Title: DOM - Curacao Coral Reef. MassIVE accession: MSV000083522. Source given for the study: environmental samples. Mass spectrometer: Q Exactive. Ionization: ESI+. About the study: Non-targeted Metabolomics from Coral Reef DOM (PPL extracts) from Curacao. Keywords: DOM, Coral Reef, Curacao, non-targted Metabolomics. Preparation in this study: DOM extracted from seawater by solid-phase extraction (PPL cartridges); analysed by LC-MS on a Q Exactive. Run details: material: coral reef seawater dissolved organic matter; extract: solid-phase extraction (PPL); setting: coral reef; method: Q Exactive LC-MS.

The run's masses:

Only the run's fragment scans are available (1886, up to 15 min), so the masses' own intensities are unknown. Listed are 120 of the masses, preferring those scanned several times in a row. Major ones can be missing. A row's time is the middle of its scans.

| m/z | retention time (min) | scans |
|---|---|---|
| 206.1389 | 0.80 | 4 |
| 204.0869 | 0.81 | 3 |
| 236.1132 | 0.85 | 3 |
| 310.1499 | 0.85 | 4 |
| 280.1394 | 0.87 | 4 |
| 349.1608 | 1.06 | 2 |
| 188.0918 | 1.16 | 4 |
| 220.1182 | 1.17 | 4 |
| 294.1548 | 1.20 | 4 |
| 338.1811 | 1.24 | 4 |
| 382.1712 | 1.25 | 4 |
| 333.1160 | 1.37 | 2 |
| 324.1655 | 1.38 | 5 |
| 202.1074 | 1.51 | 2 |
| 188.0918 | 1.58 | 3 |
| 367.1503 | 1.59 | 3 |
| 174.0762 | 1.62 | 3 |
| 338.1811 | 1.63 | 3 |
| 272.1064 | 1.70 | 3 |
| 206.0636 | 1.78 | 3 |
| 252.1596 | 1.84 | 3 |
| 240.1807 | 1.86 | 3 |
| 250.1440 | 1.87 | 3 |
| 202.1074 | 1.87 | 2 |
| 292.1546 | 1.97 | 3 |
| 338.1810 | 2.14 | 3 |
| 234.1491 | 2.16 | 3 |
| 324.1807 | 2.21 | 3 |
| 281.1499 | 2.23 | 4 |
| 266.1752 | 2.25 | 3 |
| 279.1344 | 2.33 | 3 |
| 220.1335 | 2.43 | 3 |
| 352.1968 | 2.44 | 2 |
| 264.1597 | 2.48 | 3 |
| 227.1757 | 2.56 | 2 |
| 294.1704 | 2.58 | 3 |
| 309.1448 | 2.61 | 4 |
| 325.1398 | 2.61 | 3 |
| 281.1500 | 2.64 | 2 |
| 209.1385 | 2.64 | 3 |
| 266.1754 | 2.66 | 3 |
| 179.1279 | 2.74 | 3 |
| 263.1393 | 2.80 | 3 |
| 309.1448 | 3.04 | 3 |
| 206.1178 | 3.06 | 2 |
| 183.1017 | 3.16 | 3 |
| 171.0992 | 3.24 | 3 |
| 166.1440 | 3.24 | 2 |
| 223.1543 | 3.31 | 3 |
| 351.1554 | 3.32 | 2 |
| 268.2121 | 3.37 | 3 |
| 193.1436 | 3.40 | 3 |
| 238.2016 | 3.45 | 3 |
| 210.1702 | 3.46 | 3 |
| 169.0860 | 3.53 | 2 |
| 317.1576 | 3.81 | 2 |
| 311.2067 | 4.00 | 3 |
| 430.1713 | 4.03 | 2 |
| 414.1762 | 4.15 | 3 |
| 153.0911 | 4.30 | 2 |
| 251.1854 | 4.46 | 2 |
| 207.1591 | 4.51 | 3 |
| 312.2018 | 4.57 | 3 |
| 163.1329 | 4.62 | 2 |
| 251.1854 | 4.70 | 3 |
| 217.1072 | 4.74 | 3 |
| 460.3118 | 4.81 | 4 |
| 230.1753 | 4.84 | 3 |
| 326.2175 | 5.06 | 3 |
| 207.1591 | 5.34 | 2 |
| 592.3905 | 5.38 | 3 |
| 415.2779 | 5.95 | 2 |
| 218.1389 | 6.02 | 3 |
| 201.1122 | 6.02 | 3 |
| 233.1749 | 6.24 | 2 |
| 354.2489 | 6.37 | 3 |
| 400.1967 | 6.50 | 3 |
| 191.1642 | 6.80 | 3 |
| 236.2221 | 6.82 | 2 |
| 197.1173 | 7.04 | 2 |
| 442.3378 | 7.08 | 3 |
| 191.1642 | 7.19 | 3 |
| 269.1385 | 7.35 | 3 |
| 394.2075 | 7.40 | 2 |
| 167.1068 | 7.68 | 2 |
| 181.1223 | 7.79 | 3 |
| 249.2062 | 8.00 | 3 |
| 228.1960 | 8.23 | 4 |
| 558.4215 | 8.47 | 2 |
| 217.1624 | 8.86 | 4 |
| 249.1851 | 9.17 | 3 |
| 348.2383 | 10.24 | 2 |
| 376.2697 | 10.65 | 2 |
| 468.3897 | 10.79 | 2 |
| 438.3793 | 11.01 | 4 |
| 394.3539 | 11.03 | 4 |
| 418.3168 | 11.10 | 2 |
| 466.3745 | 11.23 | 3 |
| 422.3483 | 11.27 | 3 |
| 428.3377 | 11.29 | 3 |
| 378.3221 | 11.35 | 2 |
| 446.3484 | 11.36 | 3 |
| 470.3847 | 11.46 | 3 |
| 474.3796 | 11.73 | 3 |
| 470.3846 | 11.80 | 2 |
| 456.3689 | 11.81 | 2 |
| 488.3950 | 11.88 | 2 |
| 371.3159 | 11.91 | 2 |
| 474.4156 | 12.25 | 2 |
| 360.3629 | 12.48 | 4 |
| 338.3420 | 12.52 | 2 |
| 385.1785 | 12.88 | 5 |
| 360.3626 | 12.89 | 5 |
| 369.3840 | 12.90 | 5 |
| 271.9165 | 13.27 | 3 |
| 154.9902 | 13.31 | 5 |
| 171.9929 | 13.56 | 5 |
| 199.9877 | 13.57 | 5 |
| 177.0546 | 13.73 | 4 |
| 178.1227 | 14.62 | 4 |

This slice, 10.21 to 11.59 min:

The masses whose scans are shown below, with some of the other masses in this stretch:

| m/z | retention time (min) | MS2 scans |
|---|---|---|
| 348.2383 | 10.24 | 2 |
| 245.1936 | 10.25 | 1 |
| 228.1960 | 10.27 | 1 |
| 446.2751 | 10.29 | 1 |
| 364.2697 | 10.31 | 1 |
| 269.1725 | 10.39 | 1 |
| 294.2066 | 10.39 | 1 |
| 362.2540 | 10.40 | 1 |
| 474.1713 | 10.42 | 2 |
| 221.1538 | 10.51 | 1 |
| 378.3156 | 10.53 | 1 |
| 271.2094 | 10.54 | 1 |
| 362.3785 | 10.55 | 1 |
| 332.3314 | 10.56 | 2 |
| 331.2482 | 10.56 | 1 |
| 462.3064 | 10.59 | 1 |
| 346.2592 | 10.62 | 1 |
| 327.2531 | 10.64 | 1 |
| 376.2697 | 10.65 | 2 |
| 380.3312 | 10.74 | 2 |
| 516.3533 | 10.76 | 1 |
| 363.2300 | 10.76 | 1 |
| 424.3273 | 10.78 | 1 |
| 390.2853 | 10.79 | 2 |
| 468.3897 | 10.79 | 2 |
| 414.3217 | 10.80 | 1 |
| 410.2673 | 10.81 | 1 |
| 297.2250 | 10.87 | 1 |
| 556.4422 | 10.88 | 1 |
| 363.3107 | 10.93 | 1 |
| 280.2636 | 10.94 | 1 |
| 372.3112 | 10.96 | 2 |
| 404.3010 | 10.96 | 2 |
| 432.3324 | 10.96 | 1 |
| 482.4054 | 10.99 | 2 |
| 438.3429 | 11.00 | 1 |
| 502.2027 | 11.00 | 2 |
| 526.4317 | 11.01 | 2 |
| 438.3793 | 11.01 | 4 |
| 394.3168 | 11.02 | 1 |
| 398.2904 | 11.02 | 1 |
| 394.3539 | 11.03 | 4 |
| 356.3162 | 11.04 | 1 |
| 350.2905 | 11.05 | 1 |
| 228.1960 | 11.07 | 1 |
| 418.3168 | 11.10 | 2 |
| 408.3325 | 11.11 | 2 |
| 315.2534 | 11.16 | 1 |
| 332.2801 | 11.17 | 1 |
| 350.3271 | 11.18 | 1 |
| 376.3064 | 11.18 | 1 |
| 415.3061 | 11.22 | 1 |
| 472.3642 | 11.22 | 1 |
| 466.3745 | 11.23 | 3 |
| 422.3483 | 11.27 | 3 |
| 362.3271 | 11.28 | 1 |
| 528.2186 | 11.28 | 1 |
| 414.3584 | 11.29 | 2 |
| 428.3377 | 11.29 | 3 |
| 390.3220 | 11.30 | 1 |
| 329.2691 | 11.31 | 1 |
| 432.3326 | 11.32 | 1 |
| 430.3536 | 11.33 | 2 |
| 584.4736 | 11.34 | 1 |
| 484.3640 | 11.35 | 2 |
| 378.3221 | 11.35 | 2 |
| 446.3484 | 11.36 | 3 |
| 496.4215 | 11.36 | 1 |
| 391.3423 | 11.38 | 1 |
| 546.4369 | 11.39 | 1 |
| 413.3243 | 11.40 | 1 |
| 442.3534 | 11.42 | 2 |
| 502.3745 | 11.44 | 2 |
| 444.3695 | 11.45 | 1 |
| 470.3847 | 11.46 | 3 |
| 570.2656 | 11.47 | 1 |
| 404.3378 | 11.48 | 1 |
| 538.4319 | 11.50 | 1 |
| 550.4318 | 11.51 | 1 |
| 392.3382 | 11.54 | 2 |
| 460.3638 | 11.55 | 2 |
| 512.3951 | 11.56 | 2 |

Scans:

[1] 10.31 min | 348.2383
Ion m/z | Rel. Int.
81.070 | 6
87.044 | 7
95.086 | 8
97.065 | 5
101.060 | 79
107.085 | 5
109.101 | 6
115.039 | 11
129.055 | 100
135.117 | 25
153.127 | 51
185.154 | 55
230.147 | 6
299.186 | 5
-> [M+NH4]+ of C17H30O6; a weak lead is 6-(5-hexoxy-5-oxopentanoyl)oxyhexanoic acid, CCCCCCOC(=O)CCCC(=O)OCCCCCC(=O)O or something close to it. Likely class: Fatty Acyls.
Peak assignments: m/z 81.070 C6H9+ | m/z 87.044 C4H7O2+ | m/z 95.086 C7H11+ | m/z 97.065 C6H9O+ | m/z 101.060 C5H9O2+ | m/z 107.085 C8H11+ | m/z 109.101 C8H13+ | m/z 115.039 C5H7O3+ | m/z 129.055 C6H9O3+ | m/z 135.117 C10H15+ | m/z 153.127 C10H17O+ | m/z 185.154 C11H21O2+ | m/z 299.186 C16H27O5+

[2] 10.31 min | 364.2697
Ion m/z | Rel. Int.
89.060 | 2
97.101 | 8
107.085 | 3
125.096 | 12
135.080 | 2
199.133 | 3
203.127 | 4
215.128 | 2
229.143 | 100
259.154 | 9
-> Ion C18H38NO6+, likely [M+NH4]+ of C18H34O6; structure open. Much of the strong signal is not assigned to this ion.

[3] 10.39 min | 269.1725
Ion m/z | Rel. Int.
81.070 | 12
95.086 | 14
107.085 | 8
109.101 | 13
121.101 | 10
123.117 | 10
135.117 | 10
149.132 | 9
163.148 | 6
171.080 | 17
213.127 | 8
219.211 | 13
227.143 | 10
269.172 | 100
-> Ion C13H26NaO4+, likely [M+Na]+ of C13H26O4; structure open. Another ion of the same compound would help confirm this.
Peak assignments: m/z 81.070 C6H9+ | m/z 95.086 C7H11+ | m/z 107.085 C8H11+ | m/z 109.101 C8H13+ | m/z 121.101 C9H13+ | m/z 123.117 C9H15+ | m/z 135.117 C10H15+ | m/z 149.132 C11H17+ | m/z 163.148 C12H19+ | m/z 269.172 C13H26NaO4+ (precursor)

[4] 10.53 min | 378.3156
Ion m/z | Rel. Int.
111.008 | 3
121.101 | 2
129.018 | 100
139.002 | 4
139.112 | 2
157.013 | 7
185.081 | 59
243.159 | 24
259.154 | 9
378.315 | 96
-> Small ions: 157.013 C6H5O5+, 129.018 C5H5O4+. No confident formula. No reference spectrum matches.

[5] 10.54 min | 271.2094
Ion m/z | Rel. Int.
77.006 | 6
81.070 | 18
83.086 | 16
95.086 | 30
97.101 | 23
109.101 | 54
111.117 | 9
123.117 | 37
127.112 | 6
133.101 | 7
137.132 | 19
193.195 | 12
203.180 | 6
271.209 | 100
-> Ion C16H31OS+, likely [M+H]+ of C16H30OS; structure open.
Peak assignments: m/z 77.006 C2H5OS+ | m/z 81.070 C6H9+ | m/z 83.086 C6H11+ | m/z 95.086 C7H11+ | m/z 97.101 C7H13+ | m/z 109.101 C8H13+ | m/z 111.117 C8H15+ | m/z 123.117 C9H15+ | m/z 127.112 C8H15O+ | m/z 133.101 C10H13+ | m/z 137.132 C10H17+ | m/z 193.195 C14H25+ (loss of C2H6OS) | m/z 203.180 C15H23+ | m/z 271.209 C16H31OS+ (precursor)

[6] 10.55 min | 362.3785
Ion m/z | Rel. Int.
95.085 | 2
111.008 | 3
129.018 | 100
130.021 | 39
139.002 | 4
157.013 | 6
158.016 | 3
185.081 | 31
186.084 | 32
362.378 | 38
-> Small ions: 157.013 C6H5O5+, 129.018 C5H5O4+. No confident formula. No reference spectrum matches.

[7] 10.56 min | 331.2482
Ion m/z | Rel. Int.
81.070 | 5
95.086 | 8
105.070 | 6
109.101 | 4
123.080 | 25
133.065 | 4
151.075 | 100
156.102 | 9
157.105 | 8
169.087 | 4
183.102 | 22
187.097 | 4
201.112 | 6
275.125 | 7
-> Ion C18H35O5+, likely [M+H]+ of C18H34O5; structure open.
Peak assignments: m/z 81.070 C6H9+ | m/z 95.086 C7H11+ | m/z 105.070 C8H9+ | m/z 123.080 C8H11O+ | m/z 133.065 C9H9O+ | m/z 151.075 C9H11O2+ | m/z 201.112 C10H17O4+

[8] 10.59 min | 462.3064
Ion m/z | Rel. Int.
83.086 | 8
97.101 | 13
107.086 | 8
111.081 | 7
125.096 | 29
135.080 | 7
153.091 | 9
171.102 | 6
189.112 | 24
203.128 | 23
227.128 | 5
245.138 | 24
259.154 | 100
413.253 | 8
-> Ion C23H44NO8+, likely [M+NH4]+ of C23H40O8; structure open.
Peak assignments: m/z 83.086 C6H11+ | m/z 97.101 C7H13+ | m/z 107.086 C8H11+ | m/z 111.081 C7H11O+ | m/z 125.096 C8H13O+ | m/z 135.080 C9H11O+ | m/z 153.091 C9H13O2+ | m/z 171.102 C9H15O3+ | m/z 189.112 C9H17O4+ | m/z 203.128 C10H19O4+ | m/z 227.128 C12H19O4+ | m/z 245.138 C12H21O5+ | m/z 259.154 C13H23O5+ | m/z 413.253 C22H37O7+

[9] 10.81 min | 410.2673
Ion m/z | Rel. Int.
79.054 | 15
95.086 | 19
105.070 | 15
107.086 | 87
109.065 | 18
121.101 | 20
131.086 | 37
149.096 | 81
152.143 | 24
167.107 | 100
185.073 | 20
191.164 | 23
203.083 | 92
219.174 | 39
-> Tentative composition C21H41KNO4+. Another ion of the same compound would help confirm this.
Peak assignments: m/z 79.054 C6H7+ | m/z 95.086 C7H11+ | m/z 105.070 C8H9+ | m/z 107.086 C8H11+ | m/z 109.065 C7H9O+ | m/z 121.101 C9H13+ | m/z 131.086 C10H11+ | m/z 149.096 C10H13O+ | m/z 152.143 C10H18N+ | m/z 167.107 C10H15O2+ | m/z 185.073 C11H14K+ | m/z 191.164 C10H23O3+ | m/z 203.083 C11H16KO+ | m/z 219.174 C15H23O+

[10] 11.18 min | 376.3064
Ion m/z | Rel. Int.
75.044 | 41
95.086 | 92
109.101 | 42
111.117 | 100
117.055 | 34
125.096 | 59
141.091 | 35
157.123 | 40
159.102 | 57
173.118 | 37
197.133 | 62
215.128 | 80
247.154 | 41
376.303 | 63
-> Ion C20H42NO5+, likely [M+NH4]+ of C20H38O5; structure open.
Peak assignments: m/z 75.044 C3H7O2+ | m/z 95.086 C7H11+ | m/z 109.101 C8H13+ | m/z 111.117 C8H15+ | m/z 117.055 C5H9O3+ | m/z 125.096 C8H13O+ | m/z 141.091 C8H13O2+ | m/z 157.123 C9H17O2+ | m/z 159.102 C8H15O3+ | m/z 173.118 C9H17O3+ | m/z 197.133 C15H17+ | m/z 247.154 C12H23O5+ | m/z 376.303 C20H42NO5+ (precursor)

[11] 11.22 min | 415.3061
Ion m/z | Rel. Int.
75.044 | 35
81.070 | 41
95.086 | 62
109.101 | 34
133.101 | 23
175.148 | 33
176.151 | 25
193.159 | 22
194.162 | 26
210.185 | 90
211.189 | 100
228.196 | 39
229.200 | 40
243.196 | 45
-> Tentative composition C23H43O6+.
Peak assignments: m/z 75.044 C3H7O2+ | m/z 81.070 C6H9+ | m/z 95.086 C7H11+ | m/z 109.101 C8H13+ | m/z 133.101 C10H13+ | m/z 175.148 C13H19+ | m/z 193.159 C13H21O+ | m/z 243.196 C14H27O3+

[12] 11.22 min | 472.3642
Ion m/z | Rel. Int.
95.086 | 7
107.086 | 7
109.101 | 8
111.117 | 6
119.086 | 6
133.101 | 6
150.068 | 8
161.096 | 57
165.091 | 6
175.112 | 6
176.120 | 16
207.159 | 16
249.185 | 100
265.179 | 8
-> Candidate ion formulas, none certain: C26H50NO6+ 0.66. Assuming C26H50NO6+: assigned product ions: 249.185 C16H25O2+, 207.159 C10H23O4+, 175.112 C12H15O+, 165.091 C10H13O2+, 161.096 C11H13O+, 133.101 C10H13+, 119.086 C9H11+, 111.117 C8H15+, 109.101 C8H13+, 107.086 C8H11+, 95.086 C7H11+. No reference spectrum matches.

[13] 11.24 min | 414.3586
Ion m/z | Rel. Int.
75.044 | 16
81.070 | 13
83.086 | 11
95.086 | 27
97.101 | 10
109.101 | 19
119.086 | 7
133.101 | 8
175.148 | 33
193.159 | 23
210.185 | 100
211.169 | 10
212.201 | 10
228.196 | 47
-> Tentative composition C24H48NO4+.
Peak assignments: m/z 75.044 C3H7O2+ | m/z 81.070 C6H9+ | m/z 83.086 C6H11+ | m/z 95.086 C7H11+ | m/z 97.101 C7H13+ | m/z 109.101 C8H13+ | m/z 119.086 C9H11+ | m/z 133.101 C10H13+ | m/z 175.148 C13H19+ | m/z 193.159 C13H21O+ | m/z 210.185 C13H24NO+ | m/z 211.169 C13H23O2+ | m/z 212.201 C13H26NO+ | m/z 228.196 C13H26NO2+

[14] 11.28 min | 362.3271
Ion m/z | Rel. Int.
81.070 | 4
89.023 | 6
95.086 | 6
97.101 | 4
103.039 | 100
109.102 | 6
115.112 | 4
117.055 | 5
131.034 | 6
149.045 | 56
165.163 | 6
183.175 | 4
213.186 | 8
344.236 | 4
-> Ion C20H44NO4+, likely [M+NH4]+ of C20H40O4; structure open. A better scan would help confirm this.
Peak assignments: m/z 81.070 C6H9+ | m/z 89.023 C3H5O3+ | m/z 95.086 C7H11+ | m/z 103.039 C4H7O3+ | m/z 109.102 C8H13+ | m/z 117.055 C5H9O3+ | m/z 165.163 C12H21+ | m/z 183.175 C12H23O+

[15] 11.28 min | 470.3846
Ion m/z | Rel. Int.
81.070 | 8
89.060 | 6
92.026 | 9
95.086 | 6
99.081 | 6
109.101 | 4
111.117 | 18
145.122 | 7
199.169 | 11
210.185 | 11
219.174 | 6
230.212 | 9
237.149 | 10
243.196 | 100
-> Tentative composition C27H52NO5+.
Peak assignments: m/z 81.070 C6H9+ | m/z 95.086 C7H11+ | m/z 99.081 C6H11O+ | m/z 109.101 C8H13+ | m/z 111.117 C8H15+ | m/z 145.122 C8H17O2+ | m/z 199.169 C12H23O2+ | m/z 210.185 C13H24NO+ | m/z 219.174 C15H23O+ | m/z 230.212 C13H28NO2+ | m/z 237.149 C14H21O3+ | m/z 243.196 C14H27O3+

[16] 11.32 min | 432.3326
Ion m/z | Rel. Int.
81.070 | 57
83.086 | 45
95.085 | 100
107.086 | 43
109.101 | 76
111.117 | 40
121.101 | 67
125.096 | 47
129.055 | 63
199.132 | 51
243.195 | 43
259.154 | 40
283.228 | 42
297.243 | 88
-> Ion C23H46NO6+, likely [M+NH4]+ of C23H42O6; structure open. Likely class: Fatty Acyls. A better scan would help confirm this.
Structure candidates for C23H42O6 [M+NH4]+, most likely first: methyl 9,10-diacetyloxyoctadecanoate, CCCCCCCCC(OC(C)=O)C(CCCCCCCC(=O)OC)OC(C)=O, p=34% | methyl 9,13-diacetyloxyoctadecanoate, CCCCCC(CCCC(CCCCCCCC(=O)OC)OC(C)=O)OC(C)=O, p=4% | not listed, p=62%
Peak assignments: m/z 81.070 C6H9+ | m/z 83.086 C6H11+ | m/z 95.085 C7H11+ | m/z 107.086 C8H11+ | m/z 109.101 C8H13+ | m/z 111.117 C8H15+ | m/z 121.101 C9H13+ | m/z 125.096 C8H13O+ | m/z 129.055 C6H9O3+ | m/z 199.132 C11H19O3+ | m/z 243.195 C14H27O3+ | m/z 259.154 C13H23O5+ | m/z 297.243 C18H33O3+

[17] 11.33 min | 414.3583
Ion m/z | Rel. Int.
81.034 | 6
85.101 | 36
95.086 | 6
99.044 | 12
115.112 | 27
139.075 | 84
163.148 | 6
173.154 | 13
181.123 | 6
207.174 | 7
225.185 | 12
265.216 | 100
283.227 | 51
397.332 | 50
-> Ion C24H48NO4+, likely [M+NH4]+ of C24H44O4; structure open.
Peak assignments: m/z 81.034 C5H5O+ | m/z 85.101 C6H13+ | m/z 95.086 C7H11+ | m/z 99.044 C5H7O2+ | m/z 115.112 C7H15O+ | m/z 139.075 C8H11O2+ | m/z 163.148 C12H19+ | m/z 173.154 C10H21O2+ | m/z 181.123 C11H17O2+ | m/z 207.174 C14H23O+ | m/z 225.185 C14H25O2+ | m/z 283.227 C17H31O3+ | m/z 397.332 C24H45O4+ (loss of NH3)

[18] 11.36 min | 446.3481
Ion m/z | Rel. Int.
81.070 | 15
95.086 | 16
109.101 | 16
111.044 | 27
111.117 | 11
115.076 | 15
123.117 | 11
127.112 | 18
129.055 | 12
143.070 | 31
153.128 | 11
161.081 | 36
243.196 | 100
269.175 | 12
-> Ion C24H48NO6+, likely [M+NH4]+ of C24H44O6; structure open.
Peak assignments: m/z 81.070 C6H9+ | m/z 95.086 C7H11+ | m/z 109.101 C8H13+ | m/z 111.044 C6H7O2+ | m/z 111.117 C8H15+ | m/z 115.076 C6H11O2+ | m/z 123.117 C9H15+ | m/z 127.112 C8H15O+ | m/z 129.055 C6H9O3+ | m/z 143.070 C7H11O3+ | m/z 153.128 C10H17O+ | m/z 161.081 C7H13O4+ | m/z 243.196 C14H27O3+

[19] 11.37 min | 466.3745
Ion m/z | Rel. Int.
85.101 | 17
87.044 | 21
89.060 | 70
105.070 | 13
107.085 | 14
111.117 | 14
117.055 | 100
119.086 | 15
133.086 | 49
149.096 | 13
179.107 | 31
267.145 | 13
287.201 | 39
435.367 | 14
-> [M+NH4]+ of C24H48O7; a weak lead is CCCCCCCCCCCCCOCCOCCOCCOCCOCC(=O)OC or something close to it.
Structure candidates for C24H48O7 [M+NH4]+, most likely first: CCCCCCCCCCCCCOCCOCCOCCOCCOCC(=O)OC, p=29% | not listed, p=71%
Peak assignments: m/z 85.101 C6H13+ | m/z 87.044 C4H7O2+ | m/z 105.070 C8H9+ | m/z 107.085 C8H11+ | m/z 111.117 C8H15+ | m/z 117.055 C5H9O3+ | m/z 119.086 C9H11+ | m/z 149.096 C10H13O+ | m/z 179.107 C11H15O2+ | m/z 267.145 C11H23O7+

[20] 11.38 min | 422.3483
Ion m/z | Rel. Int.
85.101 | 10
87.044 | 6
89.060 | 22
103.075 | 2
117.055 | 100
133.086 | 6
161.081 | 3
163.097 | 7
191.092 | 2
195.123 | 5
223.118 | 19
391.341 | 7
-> [M+NH4]+ of C22H44O6; a weak lead is methyl 2-[2-[2-(2-tridecoxyethoxy)ethoxy]ethoxy]acetate, CCCCCCCCCCCCCOCCOCCOCCOCC(=O)OC or something close to it. Likely class: Carboxylic acids and derivatives.
Peak assignments: m/z 85.101 C6H13+ | m/z 87.044 C4H7O2+ | m/z 117.055 C5H9O3+ | m/z 163.097 C7H15O4+ | m/z 195.123 C8H19O5+ | m/z 223.118 C9H19O6+

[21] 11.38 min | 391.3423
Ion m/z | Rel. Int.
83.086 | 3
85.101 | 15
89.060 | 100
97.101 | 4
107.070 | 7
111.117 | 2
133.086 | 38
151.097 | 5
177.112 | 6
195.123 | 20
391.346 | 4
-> [M+H]+ of C22H46O5; probably 2-[2-[2-(2-tetradecoxyethoxy)ethoxy]ethoxy]ethanol, CCCCCCCCCCCCCCOCCOCCOCCOCCO or a near isomer. Likely class: Organooxygen compounds.
Peak assignments: m/z 85.101 C6H13+ | m/z 107.070 C4H11O3+ | m/z 151.097 C6H15O4+ | m/z 195.123 C8H19O5+ | m/z 391.346 C22H47O5+ (precursor)

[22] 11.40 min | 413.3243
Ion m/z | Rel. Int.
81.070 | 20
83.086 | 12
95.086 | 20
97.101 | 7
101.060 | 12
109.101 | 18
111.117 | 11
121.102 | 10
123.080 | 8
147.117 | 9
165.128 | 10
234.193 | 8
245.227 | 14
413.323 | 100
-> Comes out with scan 21, and the two masses fit one molecule, C22H46O5, as [M+H]+ there and [M+Na]+ here. [M+Na]+ of C22H46O5; a weak lead is 2-[2-[2-(2-tetradecoxyethoxy)ethoxy]ethoxy]ethanol, CCCCCCCCCCCCCCOCCOCCOCCOCCO or something close to it. Likely class: Organooxygen compounds. Another ion of the same compound would help confirm this.
Peak assignments: m/z 81.070 C6H9+ | m/z 83.086 C6H11+ | m/z 95.086 C7H11+ | m/z 97.101 C7H13+ | m/z 101.060 C5H9O2+ | m/z 109.101 C8H13+ | m/z 111.117 C8H15+ | m/z 121.102 C9H13+ | m/z 123.080 C8H11O+ | m/z 147.117 C11H15+ | m/z 165.128 C11H17O+ | m/z 413.323 C22H46NaO5+ (precursor)

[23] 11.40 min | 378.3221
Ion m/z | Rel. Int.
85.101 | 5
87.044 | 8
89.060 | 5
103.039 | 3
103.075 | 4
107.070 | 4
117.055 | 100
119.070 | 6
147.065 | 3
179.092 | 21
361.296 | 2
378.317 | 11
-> [M+NH4]+ of C20H40O5; a weak lead is methyl 2-[2-(2-tridecoxyethoxy)ethoxy]acetate, CCCCCCCCCCCCCOCCOCCOCC(=O)OC or something close to it.
Peak assignments: m/z 85.101 C6H13+ | m/z 87.044 C4H7O2+ | m/z 103.075 C5H11O2+ | m/z 107.070 C4H11O3+ | m/z 117.055 C5H9O3+ | m/z 119.070 C5H11O3+ | m/z 179.092 C7H15O5+

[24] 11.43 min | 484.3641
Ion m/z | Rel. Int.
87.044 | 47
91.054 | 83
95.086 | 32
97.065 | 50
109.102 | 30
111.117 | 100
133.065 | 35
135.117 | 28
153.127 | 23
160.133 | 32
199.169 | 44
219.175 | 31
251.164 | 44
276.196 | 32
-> Tentative composition C27H50NO6+.
Peak assignments: m/z 87.044 C4H7O2+ | m/z 91.054 C7H7+ | m/z 95.086 C7H11+ | m/z 97.065 C6H9O+ | m/z 109.102 C8H13+ | m/z 111.117 C8H15+ | m/z 133.065 C9H9O+ | m/z 135.117 C10H15+ | m/z 153.127 C10H17O+ | m/z 160.133 C8H18NO2+ | m/z 199.169 C12H23O2+ | m/z 219.175 C15H23O+ | m/z 251.164 C15H23O3+

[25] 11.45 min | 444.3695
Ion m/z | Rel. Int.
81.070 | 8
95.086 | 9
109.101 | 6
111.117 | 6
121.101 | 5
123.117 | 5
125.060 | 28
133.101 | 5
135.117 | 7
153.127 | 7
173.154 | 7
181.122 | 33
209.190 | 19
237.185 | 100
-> Tentative composition C25H50NO5+.
Peak assignments: m/z 81.070 C6H9+ | m/z 95.086 C7H11+ | m/z 109.101 C8H13+ | m/z 111.117 C8H15+ | m/z 121.101 C9H13+ | m/z 123.117 C9H15+ | m/z 125.060 C7H9O2+ | m/z 133.101 C10H13+ | m/z 135.117 C10H15+ | m/z 153.127 C10H17O+ | m/z 173.154 C10H21O2+ | m/z 181.122 C11H17O2+ | m/z 209.190 C14H25O+ | m/z 237.185 C15H25O2+

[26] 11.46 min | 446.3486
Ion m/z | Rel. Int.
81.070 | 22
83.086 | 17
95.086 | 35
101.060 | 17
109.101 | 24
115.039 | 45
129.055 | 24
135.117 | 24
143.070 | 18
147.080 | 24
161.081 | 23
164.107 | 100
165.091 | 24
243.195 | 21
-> The ion is C24H48NO6+. A better scan would help confirm this.
Peak assignments: m/z 81.070 C6H9+ | m/z 83.086 C6H11+ | m/z 95.086 C7H11+ | m/z 101.060 C5H9O2+ | m/z 109.101 C8H13+ | m/z 115.039 C5H7O3+ | m/z 129.055 C6H9O3+ | m/z 135.117 C10H15+ | m/z 143.070 C7H11O3+ | m/z 147.080 C10H11O+ | m/z 161.081 C7H13O4+ | m/z 164.107 C10H14NO+ | m/z 165.091 C10H13O2+ | m/z 243.195 C14H27O3+

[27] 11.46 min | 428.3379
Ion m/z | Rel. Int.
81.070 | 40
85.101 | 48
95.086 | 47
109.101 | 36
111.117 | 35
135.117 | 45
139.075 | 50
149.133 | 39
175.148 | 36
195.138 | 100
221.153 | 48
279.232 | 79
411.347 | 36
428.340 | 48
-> Candidate ion formulas, none certain: C24H46NO5+ 0.72. Assuming C24H46NO5+: peaks explained: 279.232 C18H31O2+, 221.153 C14H21O2+, 195.138 C12H19O2+, 175.148 C13H19+, 149.133 C11H17+, 139.075 C8H11O2+, 135.117 C10H15+, 111.117 C8H15+, 109.101 C8H13+, 95.086 C7H11+, 85.101 C6H13+, 81.070 C6H9+. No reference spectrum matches.

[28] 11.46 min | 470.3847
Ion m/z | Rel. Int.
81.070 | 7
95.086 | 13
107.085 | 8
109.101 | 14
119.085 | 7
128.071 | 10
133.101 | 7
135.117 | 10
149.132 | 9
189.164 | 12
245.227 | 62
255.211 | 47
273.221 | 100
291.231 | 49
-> Ion C27H52NO5+, likely [M+NH4]+ of C27H48O5; structure open. A better scan would help confirm this.
Peak assignments: m/z 81.070 C6H9+ | m/z 95.086 C7H11+ | m/z 107.085 C8H11+ | m/z 109.101 C8H13+ | m/z 119.085 C9H11+ | m/z 133.101 C10H13+ | m/z 135.117 C10H15+ | m/z 149.132 C11H17+ | m/z 189.164 C14H21+ | m/z 245.227 C18H29+ | m/z 255.211 C19H27+

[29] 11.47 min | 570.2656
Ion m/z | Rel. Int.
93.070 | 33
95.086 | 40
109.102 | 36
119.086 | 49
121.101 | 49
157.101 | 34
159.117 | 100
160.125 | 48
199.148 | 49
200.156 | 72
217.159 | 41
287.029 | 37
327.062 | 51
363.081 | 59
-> Small ions: 159.117 C12H15+, 157.101 C12H13+, 121.101 C9H13+, 119.086 C9H11+, 109.102 C8H13+, 95.086 C7H11+, 93.070 C7H9+. No confident formula. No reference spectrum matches.

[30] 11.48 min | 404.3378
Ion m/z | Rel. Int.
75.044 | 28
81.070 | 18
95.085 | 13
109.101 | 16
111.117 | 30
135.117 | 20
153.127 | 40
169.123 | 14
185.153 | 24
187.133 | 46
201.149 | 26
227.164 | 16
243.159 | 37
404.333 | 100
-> Small ions: 169.123 C10H17O2+, 153.127 C10H17O+, 135.117 C10H15+, 111.117 C8H15+, 109.101 C8H13+, 95.085 C7H11+, 81.070 C6H9+, 75.044 C3H7O2+. Candidate ion formulas, none certain: C22H46NO5+ 0.42. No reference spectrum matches.

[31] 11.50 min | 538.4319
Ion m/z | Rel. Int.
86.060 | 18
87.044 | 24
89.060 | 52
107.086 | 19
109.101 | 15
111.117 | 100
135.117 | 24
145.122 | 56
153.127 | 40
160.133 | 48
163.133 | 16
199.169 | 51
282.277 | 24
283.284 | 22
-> Tentative composition C28H60NO8+. A better scan would help confirm this.
Peak assignments: m/z 87.044 C4H7O2+ | m/z 107.086 C8H11+ | m/z 109.101 C8H13+ | m/z 111.117 C8H15+ | m/z 135.117 C10H15+ | m/z 145.122 C8H17O2+ | m/z 153.127 C10H17O+ | m/z 160.133 C8H18NO2+ | m/z 163.133 C8H19O3+ | m/z 199.169 C12H23O2+

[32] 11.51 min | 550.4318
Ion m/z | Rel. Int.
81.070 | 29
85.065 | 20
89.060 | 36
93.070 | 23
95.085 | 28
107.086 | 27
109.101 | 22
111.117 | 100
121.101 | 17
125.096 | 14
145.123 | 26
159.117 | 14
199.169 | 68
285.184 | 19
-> Tentative composition C29H60NO8+. Another ion of the same compound would help confirm this.
Peak assignments: m/z 81.070 C6H9+ | m/z 85.065 C5H9O+ | m/z 93.070 C7H9+ | m/z 95.085 C7H11+ | m/z 107.086 C8H11+ | m/z 109.101 C8H13+ | m/z 111.117 C8H15+ | m/z 121.101 C9H13+ | m/z 125.096 C8H13O+ | m/z 145.123 C8H17O2+ | m/z 159.117 C12H15+ | m/z 199.169 C12H23O2+ | m/z 285.184 C19H25O2+

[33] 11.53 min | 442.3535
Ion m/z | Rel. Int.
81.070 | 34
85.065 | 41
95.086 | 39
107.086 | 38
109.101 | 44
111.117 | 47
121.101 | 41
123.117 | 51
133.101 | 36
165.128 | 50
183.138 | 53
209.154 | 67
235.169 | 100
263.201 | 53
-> Tentative composition C25H48NO5+.
Peak assignments: m/z 81.070 C6H9+ | m/z 85.065 C5H9O+ | m/z 95.086 C7H11+ | m/z 107.086 C8H11+ | m/z 109.101 C8H13+ | m/z 111.117 C8H15+ | m/z 121.101 C9H13+ | m/z 123.117 C9H15+ | m/z 133.101 C10H13+ | m/z 165.128 C11H17O+ | m/z 183.138 C11H19O2+ | m/z 209.154 C13H21O2+ | m/z 235.169 C15H23O2+

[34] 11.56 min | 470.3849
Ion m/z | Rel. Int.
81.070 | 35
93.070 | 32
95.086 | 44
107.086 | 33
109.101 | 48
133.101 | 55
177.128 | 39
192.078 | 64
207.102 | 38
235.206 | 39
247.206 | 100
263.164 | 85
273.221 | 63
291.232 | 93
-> Ion C27H52NO5+, likely [M+NH4]+ of C27H48O5; structure open. Likely class: Fatty Acyls. A better scan would help confirm this.
Peak assignments: m/z 81.070 C6H9+ | m/z 93.070 C7H9+ | m/z 95.086 C7H11+ | m/z 107.086 C8H11+ | m/z 109.101 C8H13+ | m/z 133.101 C10H13+ | m/z 177.128 C12H17O+ | m/z 192.078 C11H12O3+• | m/z 207.102 C12H15O3+ | m/z 235.206 C16H27O+ | m/z 247.206 C17H27O+

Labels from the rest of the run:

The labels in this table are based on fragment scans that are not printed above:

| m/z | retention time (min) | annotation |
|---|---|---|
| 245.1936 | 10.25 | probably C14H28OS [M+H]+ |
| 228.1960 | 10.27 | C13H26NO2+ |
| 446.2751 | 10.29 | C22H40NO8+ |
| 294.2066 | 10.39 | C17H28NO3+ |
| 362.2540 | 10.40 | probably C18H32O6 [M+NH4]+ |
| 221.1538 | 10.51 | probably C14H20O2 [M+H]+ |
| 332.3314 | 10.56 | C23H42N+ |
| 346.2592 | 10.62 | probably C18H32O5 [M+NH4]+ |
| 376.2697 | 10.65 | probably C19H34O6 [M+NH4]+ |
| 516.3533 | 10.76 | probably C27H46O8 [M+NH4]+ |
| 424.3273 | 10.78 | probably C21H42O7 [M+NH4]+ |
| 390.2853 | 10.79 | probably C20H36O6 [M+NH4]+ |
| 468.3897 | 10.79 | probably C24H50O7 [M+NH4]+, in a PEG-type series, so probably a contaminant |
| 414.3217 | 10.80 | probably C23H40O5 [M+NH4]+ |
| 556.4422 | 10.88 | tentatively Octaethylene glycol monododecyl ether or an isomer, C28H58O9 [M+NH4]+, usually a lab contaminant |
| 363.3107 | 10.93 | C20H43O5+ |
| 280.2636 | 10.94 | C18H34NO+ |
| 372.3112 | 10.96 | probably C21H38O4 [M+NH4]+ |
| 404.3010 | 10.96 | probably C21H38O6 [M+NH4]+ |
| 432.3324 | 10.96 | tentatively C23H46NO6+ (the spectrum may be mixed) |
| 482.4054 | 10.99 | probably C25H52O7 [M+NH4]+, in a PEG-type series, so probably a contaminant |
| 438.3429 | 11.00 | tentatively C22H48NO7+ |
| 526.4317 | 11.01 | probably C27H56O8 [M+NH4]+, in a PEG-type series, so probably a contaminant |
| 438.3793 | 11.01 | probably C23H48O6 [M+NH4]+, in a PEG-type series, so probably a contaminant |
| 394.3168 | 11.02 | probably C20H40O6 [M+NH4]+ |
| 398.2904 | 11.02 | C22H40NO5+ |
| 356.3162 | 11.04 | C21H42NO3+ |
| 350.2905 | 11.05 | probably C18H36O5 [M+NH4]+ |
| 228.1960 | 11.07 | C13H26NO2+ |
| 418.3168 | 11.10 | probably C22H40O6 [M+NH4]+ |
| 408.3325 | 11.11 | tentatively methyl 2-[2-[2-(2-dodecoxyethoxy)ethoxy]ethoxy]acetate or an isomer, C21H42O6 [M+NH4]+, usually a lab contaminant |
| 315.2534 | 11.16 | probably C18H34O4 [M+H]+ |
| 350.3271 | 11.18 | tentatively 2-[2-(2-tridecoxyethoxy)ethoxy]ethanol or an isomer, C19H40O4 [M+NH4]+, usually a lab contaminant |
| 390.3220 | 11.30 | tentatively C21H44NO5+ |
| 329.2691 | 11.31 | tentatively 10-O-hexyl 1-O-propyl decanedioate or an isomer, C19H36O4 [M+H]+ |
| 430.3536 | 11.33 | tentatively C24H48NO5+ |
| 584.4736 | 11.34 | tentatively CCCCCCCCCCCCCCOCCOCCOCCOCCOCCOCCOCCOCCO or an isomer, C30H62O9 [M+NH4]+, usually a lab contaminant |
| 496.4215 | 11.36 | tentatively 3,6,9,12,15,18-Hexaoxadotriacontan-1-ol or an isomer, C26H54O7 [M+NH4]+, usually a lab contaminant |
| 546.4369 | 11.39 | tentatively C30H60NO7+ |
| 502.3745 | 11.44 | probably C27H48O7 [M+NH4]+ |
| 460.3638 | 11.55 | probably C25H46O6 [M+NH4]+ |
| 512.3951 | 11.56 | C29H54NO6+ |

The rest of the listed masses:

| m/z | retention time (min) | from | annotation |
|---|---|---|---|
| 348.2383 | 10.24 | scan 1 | tentatively 6-(5-hexoxy-5-oxopentanoyl)oxyhexanoic acid or an isomer, C17H30O6 [M+NH4]+, usually a lab contaminant |
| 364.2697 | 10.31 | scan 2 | probably C18H34O6 [M+NH4]+ (the spectrum may be mixed) |
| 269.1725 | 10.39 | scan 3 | probably C13H26O4 [M+Na]+ |
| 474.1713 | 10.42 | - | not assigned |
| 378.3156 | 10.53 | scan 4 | not assigned |
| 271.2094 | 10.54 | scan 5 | probably C16H30OS [M+H]+ |
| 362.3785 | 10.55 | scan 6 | not assigned |
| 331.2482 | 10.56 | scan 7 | probably C18H34O5 [M+H]+ |
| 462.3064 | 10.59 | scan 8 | probably C23H40O8 [M+NH4]+ |
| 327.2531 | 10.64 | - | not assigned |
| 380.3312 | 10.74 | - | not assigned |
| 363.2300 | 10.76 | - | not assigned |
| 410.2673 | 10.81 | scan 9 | tentatively C21H41KNO4+ |
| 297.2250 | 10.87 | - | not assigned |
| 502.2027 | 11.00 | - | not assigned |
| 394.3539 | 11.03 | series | probably an ethoxylated polymer, one of a series 44.026 Da apart in neutral mass |
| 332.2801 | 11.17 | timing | probably [M+NH4]+ of the molecule that gives 315.2534 (C18H34O4) |
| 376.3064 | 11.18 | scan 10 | probably C20H38O5 [M+NH4]+ |
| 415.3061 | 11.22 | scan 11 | tentatively C23H43O6+ |
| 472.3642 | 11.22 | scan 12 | not assigned |
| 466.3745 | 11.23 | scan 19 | tentatively CCCCCCCCCCCCCOCCOCCOCCOCCOCC(=O)OC or an isomer, C24H48O7 [M+NH4]+, usually a lab contaminant |
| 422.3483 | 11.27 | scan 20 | tentatively methyl 2-[2-[2-(2-tridecoxyethoxy)ethoxy]ethoxy]acetate or an isomer, C22H44O6 [M+NH4]+, usually a lab contaminant |
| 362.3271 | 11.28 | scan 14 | probably C20H40O4 [M+NH4]+ |
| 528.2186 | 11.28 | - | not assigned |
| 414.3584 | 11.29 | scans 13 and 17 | probably C24H44O4 [M+NH4]+ |
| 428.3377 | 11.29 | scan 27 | not assigned |
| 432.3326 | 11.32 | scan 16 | probably C23H42O6 [M+NH4]+ |
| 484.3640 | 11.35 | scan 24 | tentatively C27H50NO6+ |
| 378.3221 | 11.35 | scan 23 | tentatively methyl 2-[2-(2-tridecoxyethoxy)ethoxy]acetate or an isomer, C20H40O5 [M+NH4]+, usually a lab contaminant |
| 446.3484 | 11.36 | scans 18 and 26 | probably C24H44O6 [M+NH4]+ |
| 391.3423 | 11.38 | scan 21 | likely 2-[2-[2-(2-tetradecoxyethoxy)ethoxy]ethoxy]ethanol or an isomer, C22H46O5 [M+H]+, usually a lab contaminant |
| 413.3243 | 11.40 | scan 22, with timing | probably [M+Na]+ of the molecule that gives 391.3423 (C22H46O5), usually a lab contaminant |
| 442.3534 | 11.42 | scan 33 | tentatively C25H48NO5+ |
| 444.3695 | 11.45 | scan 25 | tentatively C25H50NO5+ |
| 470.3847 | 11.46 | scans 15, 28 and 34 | probably C27H48O5 [M+NH4]+ |
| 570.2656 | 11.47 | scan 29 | not assigned |
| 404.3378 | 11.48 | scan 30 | not assigned |
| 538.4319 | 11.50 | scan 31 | tentatively C28H60NO8+ |
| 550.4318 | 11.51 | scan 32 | tentatively C29H60NO8+ |
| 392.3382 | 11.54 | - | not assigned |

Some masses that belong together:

- At 11.16 min, 2 masses probably come from one molecule, C18H34O4: 315.2534 [M+H]+ and 332.2801 [M+NH4]+.
- At 11.38 min, 2 masses probably come from one molecule, likely 2-[2-[2-(2-tetradecoxyethoxy)ethoxy]ethoxy]ethanol or an isomer (C22H46O5), usually a lab contaminant: 391.3423 [M+H]+ and 413.3243 [M+Na]+.